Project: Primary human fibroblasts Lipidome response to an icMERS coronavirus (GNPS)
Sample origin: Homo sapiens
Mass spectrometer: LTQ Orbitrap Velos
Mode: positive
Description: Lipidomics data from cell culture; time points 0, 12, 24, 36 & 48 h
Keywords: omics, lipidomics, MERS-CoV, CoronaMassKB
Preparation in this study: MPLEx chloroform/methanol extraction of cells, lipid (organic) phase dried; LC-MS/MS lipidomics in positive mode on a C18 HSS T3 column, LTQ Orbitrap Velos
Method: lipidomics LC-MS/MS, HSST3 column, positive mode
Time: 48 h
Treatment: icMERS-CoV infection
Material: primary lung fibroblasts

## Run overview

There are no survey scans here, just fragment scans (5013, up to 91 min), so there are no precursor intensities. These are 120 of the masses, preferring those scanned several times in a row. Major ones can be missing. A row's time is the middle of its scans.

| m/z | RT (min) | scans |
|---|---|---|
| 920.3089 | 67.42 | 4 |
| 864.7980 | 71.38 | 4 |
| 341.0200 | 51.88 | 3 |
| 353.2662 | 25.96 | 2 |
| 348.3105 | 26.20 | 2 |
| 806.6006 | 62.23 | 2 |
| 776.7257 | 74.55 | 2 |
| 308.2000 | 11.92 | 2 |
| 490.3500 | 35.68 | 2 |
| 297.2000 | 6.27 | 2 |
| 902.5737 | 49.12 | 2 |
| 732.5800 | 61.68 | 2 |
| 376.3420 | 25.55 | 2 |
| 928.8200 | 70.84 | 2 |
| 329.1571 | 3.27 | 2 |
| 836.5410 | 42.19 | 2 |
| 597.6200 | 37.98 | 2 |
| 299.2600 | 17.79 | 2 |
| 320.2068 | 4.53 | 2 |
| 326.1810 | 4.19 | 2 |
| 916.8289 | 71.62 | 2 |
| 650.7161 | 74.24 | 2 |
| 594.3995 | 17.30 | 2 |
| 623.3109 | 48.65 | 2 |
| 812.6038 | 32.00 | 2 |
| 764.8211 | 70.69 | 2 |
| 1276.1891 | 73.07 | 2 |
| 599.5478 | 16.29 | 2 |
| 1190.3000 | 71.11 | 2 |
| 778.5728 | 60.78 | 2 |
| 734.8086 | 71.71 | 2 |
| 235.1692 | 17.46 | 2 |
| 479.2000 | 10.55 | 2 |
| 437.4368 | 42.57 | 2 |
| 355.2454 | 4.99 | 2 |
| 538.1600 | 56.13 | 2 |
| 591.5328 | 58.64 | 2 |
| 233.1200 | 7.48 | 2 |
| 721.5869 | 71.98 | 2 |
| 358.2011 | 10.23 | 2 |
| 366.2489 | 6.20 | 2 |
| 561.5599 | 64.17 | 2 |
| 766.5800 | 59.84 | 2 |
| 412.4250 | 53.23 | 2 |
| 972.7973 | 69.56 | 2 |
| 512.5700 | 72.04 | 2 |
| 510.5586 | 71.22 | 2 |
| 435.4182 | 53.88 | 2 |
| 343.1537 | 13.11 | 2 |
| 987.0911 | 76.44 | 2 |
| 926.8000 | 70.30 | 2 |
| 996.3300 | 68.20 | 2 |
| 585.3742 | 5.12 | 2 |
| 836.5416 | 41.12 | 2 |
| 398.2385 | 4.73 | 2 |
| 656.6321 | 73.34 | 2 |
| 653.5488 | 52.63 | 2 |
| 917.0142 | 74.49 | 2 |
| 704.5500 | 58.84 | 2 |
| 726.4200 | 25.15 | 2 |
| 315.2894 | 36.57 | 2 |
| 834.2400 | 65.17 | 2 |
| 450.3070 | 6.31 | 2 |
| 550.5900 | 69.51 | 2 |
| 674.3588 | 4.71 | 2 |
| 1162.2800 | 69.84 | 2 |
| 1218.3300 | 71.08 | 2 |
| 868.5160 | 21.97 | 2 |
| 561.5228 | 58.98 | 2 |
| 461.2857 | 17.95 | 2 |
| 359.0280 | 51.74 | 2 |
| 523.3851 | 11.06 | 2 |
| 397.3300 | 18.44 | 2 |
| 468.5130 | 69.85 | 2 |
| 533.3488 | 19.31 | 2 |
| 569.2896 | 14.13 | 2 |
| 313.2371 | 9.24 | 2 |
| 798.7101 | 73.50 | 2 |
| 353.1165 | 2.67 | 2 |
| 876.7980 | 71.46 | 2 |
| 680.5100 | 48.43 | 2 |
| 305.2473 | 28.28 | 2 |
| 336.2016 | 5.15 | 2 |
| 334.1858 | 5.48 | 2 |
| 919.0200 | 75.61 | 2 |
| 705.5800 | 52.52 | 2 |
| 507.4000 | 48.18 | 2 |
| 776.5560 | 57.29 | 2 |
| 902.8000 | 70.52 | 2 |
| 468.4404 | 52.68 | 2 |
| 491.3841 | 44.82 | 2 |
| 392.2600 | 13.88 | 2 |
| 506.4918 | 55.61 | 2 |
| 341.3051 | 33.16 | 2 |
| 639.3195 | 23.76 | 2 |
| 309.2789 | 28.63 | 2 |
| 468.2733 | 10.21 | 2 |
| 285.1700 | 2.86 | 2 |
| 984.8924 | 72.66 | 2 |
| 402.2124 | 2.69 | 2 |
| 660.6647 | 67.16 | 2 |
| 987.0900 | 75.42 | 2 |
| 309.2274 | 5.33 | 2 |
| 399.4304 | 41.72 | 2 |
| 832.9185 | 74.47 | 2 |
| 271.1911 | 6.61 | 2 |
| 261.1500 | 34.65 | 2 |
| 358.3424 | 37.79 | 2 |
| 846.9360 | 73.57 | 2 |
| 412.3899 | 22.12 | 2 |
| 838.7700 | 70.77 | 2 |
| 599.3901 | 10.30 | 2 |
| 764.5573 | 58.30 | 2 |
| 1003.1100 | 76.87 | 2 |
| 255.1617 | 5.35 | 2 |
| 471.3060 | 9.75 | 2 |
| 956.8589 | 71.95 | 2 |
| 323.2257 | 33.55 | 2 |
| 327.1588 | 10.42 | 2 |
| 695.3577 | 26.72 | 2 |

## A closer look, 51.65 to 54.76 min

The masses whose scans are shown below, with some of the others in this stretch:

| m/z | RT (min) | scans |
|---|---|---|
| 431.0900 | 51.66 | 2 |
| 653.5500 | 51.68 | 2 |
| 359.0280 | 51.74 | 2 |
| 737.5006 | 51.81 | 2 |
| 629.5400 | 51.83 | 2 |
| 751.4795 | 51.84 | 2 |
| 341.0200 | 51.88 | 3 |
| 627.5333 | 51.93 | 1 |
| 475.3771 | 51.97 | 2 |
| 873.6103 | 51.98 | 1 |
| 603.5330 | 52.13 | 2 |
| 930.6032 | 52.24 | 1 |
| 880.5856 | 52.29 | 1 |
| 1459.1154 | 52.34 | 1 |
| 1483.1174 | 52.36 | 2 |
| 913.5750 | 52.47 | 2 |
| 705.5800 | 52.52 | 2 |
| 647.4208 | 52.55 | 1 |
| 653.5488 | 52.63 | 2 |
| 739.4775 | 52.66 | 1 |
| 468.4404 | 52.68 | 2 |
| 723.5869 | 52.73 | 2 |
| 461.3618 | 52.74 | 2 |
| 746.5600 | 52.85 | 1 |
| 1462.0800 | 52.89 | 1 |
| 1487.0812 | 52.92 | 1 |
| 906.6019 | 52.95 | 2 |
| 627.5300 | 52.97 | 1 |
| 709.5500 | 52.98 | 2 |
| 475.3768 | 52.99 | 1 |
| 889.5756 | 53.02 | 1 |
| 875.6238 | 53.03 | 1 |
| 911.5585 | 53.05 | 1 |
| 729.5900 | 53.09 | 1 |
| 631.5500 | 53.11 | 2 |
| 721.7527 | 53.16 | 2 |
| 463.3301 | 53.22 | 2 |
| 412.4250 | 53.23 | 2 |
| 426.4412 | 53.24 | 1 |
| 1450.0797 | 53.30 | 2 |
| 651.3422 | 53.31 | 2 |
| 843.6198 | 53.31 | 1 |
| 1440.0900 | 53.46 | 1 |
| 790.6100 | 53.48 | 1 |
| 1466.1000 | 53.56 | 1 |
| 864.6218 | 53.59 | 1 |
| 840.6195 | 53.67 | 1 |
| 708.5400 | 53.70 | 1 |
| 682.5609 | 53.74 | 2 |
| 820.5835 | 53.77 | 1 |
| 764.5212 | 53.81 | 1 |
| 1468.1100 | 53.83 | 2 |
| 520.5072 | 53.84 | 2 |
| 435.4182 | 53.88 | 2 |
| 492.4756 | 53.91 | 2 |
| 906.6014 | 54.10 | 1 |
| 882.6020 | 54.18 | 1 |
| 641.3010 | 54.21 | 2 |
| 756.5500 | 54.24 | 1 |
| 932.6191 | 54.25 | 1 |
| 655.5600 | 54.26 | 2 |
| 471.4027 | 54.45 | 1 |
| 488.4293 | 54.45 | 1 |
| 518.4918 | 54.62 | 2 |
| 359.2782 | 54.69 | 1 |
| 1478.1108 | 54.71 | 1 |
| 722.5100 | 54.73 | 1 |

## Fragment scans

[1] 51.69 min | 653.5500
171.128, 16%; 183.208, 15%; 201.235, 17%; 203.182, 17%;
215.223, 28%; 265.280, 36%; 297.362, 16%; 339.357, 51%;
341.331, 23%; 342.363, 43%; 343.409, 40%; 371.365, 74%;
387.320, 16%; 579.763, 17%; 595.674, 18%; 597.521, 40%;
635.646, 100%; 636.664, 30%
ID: Tentative composition C43H73O4+.

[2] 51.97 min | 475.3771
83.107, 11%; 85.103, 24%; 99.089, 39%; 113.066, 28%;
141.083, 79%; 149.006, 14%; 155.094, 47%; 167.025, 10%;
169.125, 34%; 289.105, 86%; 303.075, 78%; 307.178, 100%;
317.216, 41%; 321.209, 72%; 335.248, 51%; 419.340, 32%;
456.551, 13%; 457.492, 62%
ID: Ion formula C30H51O4+; adduct and structure open. This scan alone may not settle the call. Much of the strong signal is not assigned to this ion.

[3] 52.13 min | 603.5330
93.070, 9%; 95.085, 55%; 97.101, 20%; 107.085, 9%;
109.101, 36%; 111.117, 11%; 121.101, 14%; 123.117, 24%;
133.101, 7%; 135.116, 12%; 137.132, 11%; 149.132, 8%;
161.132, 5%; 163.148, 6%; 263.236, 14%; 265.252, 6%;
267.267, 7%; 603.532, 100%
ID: Ion C39H71O4+, likely [M+H-H2O]+ of C39H72O5; structure open.

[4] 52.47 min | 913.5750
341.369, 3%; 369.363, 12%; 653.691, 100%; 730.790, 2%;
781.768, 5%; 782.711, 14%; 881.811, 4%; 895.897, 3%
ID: Ion formula C49H86O13P+; adduct and structure open. This scan alone may not settle the call. Much of the strong signal is not assigned to this ion.

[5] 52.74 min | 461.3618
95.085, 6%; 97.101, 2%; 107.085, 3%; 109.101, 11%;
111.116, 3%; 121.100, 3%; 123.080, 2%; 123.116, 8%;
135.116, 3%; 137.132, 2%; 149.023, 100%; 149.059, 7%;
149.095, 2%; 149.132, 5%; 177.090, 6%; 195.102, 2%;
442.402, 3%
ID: Ion formula C29H49O4+; adduct and structure open. Likely class: Benzene and substituted derivatives.

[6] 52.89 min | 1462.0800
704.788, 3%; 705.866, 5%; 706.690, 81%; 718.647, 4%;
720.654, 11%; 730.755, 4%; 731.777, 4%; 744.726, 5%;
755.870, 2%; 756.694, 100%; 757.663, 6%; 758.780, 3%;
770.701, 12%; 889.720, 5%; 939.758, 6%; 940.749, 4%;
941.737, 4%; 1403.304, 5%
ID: Tentative composition C78H156N2NaO16P2+. Another ion of the same compound would help confirm this. Much of the strong signal is not assigned to this ion.

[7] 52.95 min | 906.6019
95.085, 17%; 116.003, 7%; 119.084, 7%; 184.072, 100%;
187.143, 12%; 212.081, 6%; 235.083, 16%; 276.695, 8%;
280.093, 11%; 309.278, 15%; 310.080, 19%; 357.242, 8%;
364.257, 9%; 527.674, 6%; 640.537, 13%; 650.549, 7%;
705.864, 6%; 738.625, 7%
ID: Fragments are those of a phosphatidylcholine. Mass fits PC 46:12, C54H84NO8P, as [M+H]+.

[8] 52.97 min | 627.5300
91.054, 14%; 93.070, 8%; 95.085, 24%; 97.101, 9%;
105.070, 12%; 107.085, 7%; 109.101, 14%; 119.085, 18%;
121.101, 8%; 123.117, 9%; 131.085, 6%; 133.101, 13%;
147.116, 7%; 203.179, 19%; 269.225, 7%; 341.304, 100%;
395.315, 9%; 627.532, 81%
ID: Tentative composition C41H71O4+.

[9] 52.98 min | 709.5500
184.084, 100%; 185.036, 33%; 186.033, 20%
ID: Tentatively the lipid PC 29:0 (C37H74NO8P, [M+NH4]+). This scan alone may not settle the call.

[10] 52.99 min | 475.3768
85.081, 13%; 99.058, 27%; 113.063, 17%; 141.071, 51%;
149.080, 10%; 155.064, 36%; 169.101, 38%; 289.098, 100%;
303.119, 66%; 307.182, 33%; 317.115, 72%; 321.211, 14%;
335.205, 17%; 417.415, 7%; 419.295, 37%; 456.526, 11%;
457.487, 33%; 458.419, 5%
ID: By mass alone: 169.101 C13H13+, 141.071 C11H9+.

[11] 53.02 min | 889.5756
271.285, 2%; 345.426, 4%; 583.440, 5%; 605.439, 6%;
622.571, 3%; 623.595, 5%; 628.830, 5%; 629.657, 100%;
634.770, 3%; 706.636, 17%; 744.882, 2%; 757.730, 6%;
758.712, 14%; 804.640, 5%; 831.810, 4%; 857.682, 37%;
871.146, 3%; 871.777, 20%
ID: Probably PI 38:3, C47H85O13P, as [M+H]+. This scan alone may not settle the call.

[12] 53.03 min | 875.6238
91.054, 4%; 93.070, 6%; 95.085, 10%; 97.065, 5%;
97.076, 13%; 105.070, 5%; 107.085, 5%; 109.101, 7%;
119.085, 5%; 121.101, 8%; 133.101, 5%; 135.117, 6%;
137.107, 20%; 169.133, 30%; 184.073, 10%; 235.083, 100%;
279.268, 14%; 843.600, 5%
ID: By mass alone: 137.107 C8H13N2+, 121.101 C9H13+, 109.101 C8H13+, 97.076 C5H9N2+, 95.085 C7H11+.

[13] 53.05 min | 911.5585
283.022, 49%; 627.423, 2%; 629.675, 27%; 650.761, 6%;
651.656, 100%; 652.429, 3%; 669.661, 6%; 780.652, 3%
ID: Elutes with scan 11, and the two masses fit one molecule, C47H85O13P, as [M+H]+ there and [M+Na]+ here. The ion is then C47H85NaO13P+.

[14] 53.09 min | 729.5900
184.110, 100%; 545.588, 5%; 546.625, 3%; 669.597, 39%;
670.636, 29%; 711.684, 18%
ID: Probably SM 36:2;O2, C41H81N2O6P, as [M+H]+.

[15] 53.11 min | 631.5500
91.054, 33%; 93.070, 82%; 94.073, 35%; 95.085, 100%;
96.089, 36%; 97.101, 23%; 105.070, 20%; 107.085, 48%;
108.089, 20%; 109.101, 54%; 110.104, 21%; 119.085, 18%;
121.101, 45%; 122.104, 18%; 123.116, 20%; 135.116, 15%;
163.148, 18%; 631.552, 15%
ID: By mass alone: 121.101 C9H13+, 109.101 C8H13+, 107.085 C8H11+, 95.085 C7H11+, 93.070 C7H9+.

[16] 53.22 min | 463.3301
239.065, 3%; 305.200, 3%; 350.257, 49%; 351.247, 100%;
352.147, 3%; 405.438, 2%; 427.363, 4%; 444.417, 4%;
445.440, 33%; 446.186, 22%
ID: Ion formula C30H43N2O2+; adduct and structure open. This scan alone may not settle the call.

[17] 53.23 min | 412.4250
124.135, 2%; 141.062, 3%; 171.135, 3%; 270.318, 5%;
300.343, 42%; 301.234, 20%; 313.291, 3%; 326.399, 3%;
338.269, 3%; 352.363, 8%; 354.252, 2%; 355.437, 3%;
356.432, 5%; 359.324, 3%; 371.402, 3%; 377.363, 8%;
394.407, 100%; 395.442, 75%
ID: Tentative composition C25H54N3O+. This scan alone may not settle the call. Much of the strong signal is not assigned to this ion.

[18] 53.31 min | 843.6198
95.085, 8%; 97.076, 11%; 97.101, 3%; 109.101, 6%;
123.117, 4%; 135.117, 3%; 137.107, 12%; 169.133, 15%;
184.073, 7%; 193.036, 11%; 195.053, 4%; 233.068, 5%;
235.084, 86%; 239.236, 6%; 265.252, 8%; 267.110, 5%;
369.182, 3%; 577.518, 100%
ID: By mass alone: 137.107 C8H13N2+, 109.101 C8H13+, 97.076 C5H9N2+, 95.085 C7H11+.

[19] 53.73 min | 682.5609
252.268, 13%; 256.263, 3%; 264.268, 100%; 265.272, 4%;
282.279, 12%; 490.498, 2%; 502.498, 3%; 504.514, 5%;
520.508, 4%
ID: Ion C40H76NO7+, likely [M+H-H2O]+ of C40H77NO8; structure open.

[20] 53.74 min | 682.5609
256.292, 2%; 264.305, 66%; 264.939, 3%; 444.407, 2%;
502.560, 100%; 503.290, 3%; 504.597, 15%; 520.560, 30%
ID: Ion formula C40H76NO7+; adduct and structure open. This scan alone may not settle the call.

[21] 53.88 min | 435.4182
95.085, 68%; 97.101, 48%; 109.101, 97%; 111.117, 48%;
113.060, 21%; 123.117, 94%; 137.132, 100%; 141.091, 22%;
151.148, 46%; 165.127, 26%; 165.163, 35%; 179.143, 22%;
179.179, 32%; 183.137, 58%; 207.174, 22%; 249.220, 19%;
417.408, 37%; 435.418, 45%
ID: Ion formula C29H55O2+; adduct and structure open.

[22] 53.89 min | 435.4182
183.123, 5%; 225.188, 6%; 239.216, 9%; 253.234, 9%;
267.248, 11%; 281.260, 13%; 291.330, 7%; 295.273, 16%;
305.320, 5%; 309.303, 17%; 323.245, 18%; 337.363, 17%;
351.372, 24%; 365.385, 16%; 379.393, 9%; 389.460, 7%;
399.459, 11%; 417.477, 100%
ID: Ion formula C29H55O2+; adduct and structure open. This scan alone may not settle the call. Much of the strong signal is not assigned to this ion.

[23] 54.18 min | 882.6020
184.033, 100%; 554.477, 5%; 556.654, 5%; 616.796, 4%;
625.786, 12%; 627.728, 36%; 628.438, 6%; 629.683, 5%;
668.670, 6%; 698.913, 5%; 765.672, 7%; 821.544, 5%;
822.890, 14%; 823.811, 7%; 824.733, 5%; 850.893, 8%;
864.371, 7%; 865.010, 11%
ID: Tentative composition C52H85NO8P+. This scan alone may not settle the call.

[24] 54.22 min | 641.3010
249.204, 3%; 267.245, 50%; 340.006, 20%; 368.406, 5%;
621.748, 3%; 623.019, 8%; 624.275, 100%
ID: Neutral losses: NH3 to 624.275. Formula candidates: C29H45N4O12+, score 0.15; C32H46N2NaO10+, score 0.13.

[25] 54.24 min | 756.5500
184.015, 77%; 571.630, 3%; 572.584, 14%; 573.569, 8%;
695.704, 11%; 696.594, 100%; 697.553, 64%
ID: Tentative composition C42H79NO8P+. This scan alone may not settle the call.

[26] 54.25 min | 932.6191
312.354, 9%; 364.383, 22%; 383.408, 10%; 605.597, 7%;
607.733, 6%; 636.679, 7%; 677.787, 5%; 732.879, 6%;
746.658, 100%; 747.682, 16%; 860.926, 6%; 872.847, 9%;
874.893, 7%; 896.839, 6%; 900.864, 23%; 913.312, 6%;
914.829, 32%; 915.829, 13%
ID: Tentative composition C49H91NO13P+.

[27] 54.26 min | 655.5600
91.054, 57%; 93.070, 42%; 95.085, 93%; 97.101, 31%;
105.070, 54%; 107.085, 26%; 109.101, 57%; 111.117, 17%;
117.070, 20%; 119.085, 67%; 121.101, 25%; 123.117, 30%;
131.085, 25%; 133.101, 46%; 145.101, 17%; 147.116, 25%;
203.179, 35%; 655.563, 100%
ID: Ion C43H75O4+, likely [M+H-H2O]+ of C43H76O5; structure open. Likely class: Glycerolipids.

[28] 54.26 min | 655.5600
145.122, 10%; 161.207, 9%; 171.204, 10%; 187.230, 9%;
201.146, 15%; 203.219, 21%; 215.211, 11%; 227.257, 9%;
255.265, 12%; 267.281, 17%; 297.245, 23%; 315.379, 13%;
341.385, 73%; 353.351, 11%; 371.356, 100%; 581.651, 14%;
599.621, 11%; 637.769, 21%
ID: Ion formula C43H75O4+; adduct and structure open. This scan alone may not settle the call.

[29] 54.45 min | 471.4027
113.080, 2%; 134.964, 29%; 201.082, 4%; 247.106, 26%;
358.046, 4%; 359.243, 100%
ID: Ion formula C28H55O5+; adduct and structure open. This scan alone may not settle the call. Much of the strong signal is not assigned to this ion.

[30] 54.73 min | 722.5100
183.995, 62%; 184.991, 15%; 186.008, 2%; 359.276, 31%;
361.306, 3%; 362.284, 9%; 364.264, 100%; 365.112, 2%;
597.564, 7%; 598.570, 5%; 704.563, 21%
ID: Tentative composition C41H73NO7P+.

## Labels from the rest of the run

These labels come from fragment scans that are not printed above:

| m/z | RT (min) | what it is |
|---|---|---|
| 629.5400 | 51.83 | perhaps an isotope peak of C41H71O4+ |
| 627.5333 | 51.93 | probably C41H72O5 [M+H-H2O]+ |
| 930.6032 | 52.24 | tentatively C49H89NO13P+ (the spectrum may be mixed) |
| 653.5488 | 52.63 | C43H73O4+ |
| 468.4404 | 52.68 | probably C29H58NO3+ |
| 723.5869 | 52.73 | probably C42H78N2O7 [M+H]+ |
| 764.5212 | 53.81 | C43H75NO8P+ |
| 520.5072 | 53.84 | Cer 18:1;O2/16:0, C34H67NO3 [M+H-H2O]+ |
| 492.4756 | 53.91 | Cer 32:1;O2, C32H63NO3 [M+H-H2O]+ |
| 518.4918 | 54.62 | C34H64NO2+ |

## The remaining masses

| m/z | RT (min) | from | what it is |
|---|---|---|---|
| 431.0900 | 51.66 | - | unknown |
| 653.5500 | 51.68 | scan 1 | tentatively C43H73O4+ |
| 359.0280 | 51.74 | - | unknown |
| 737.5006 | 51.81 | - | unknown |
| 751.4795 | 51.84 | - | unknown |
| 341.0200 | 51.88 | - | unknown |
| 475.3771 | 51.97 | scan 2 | probably C30H51O4+ (the spectrum may be mixed) |
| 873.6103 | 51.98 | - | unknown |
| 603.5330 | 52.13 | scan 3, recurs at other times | probably C39H72O5 [M+H-H2O]+ (perhaps background, or a peak's tail) |
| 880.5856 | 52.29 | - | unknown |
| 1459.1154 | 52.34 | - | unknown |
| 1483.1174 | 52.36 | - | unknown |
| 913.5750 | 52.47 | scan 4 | probably C49H86O13P+ (the spectrum may be mixed) |
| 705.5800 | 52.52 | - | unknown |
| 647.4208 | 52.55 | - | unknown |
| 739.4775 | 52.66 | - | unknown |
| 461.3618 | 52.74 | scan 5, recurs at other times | C29H49O4+ (perhaps background, or a peak's tail) |
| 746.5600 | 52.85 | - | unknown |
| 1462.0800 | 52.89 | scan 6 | tentatively C78H156N2NaO16P2+ (the spectrum may be mixed) |
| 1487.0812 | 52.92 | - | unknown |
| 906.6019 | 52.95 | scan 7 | PC 46:12, C54H84NO8P [M+H]+ |
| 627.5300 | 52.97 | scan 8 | tentatively C41H71O4+ |
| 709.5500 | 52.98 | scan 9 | tentatively PC 29:0, C37H74NO8P [M+NH4]+ |
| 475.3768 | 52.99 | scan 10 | unknown |
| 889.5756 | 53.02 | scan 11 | likely PI 38:3, C47H85O13P [M+H]+ |
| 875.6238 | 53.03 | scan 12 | unknown |
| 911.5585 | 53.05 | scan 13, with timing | probably [M+Na]+ of the molecule that gives 889.5756 (likely PI 38:3) |
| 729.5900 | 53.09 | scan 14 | likely SM 36:2;O2, C41H81N2O6P [M+H]+ |
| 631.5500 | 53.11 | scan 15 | unknown |
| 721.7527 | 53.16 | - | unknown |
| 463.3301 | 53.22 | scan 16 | probably C30H43N2O2+ |
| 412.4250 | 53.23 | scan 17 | tentatively C25H54N3O+ (the spectrum may be mixed) |
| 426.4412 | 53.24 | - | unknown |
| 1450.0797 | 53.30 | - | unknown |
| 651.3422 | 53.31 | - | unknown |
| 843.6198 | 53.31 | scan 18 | unknown |
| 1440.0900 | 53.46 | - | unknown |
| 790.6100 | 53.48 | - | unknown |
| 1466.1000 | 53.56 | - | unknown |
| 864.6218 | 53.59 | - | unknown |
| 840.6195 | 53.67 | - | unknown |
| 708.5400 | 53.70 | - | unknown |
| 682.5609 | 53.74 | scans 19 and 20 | probably C40H77NO8 [M+H-H2O]+ |
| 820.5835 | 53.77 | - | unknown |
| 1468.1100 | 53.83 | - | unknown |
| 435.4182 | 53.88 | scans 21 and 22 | C29H55O2+ |
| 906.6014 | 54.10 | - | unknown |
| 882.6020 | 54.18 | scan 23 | tentatively C52H85NO8P+ |
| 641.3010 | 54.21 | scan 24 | unknown |
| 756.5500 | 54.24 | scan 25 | tentatively C42H79NO8P+ |
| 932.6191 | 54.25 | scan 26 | tentatively C49H91NO13P+ |
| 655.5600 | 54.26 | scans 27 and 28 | probably C43H76O5 [M+H-H2O]+ |
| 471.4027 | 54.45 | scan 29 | probably C28H55O5+ (the spectrum may be mixed) |
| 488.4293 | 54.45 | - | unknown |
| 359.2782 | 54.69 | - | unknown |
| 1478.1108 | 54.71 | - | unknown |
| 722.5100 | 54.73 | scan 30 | tentatively C41H73NO7P+ |

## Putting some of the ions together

- At 53.02 min, 2 masses probably come from one molecule, likely PI 38:3 (C47H85O13P): 889.5756 [M+H]+ and 911.5585 [M+Na]+.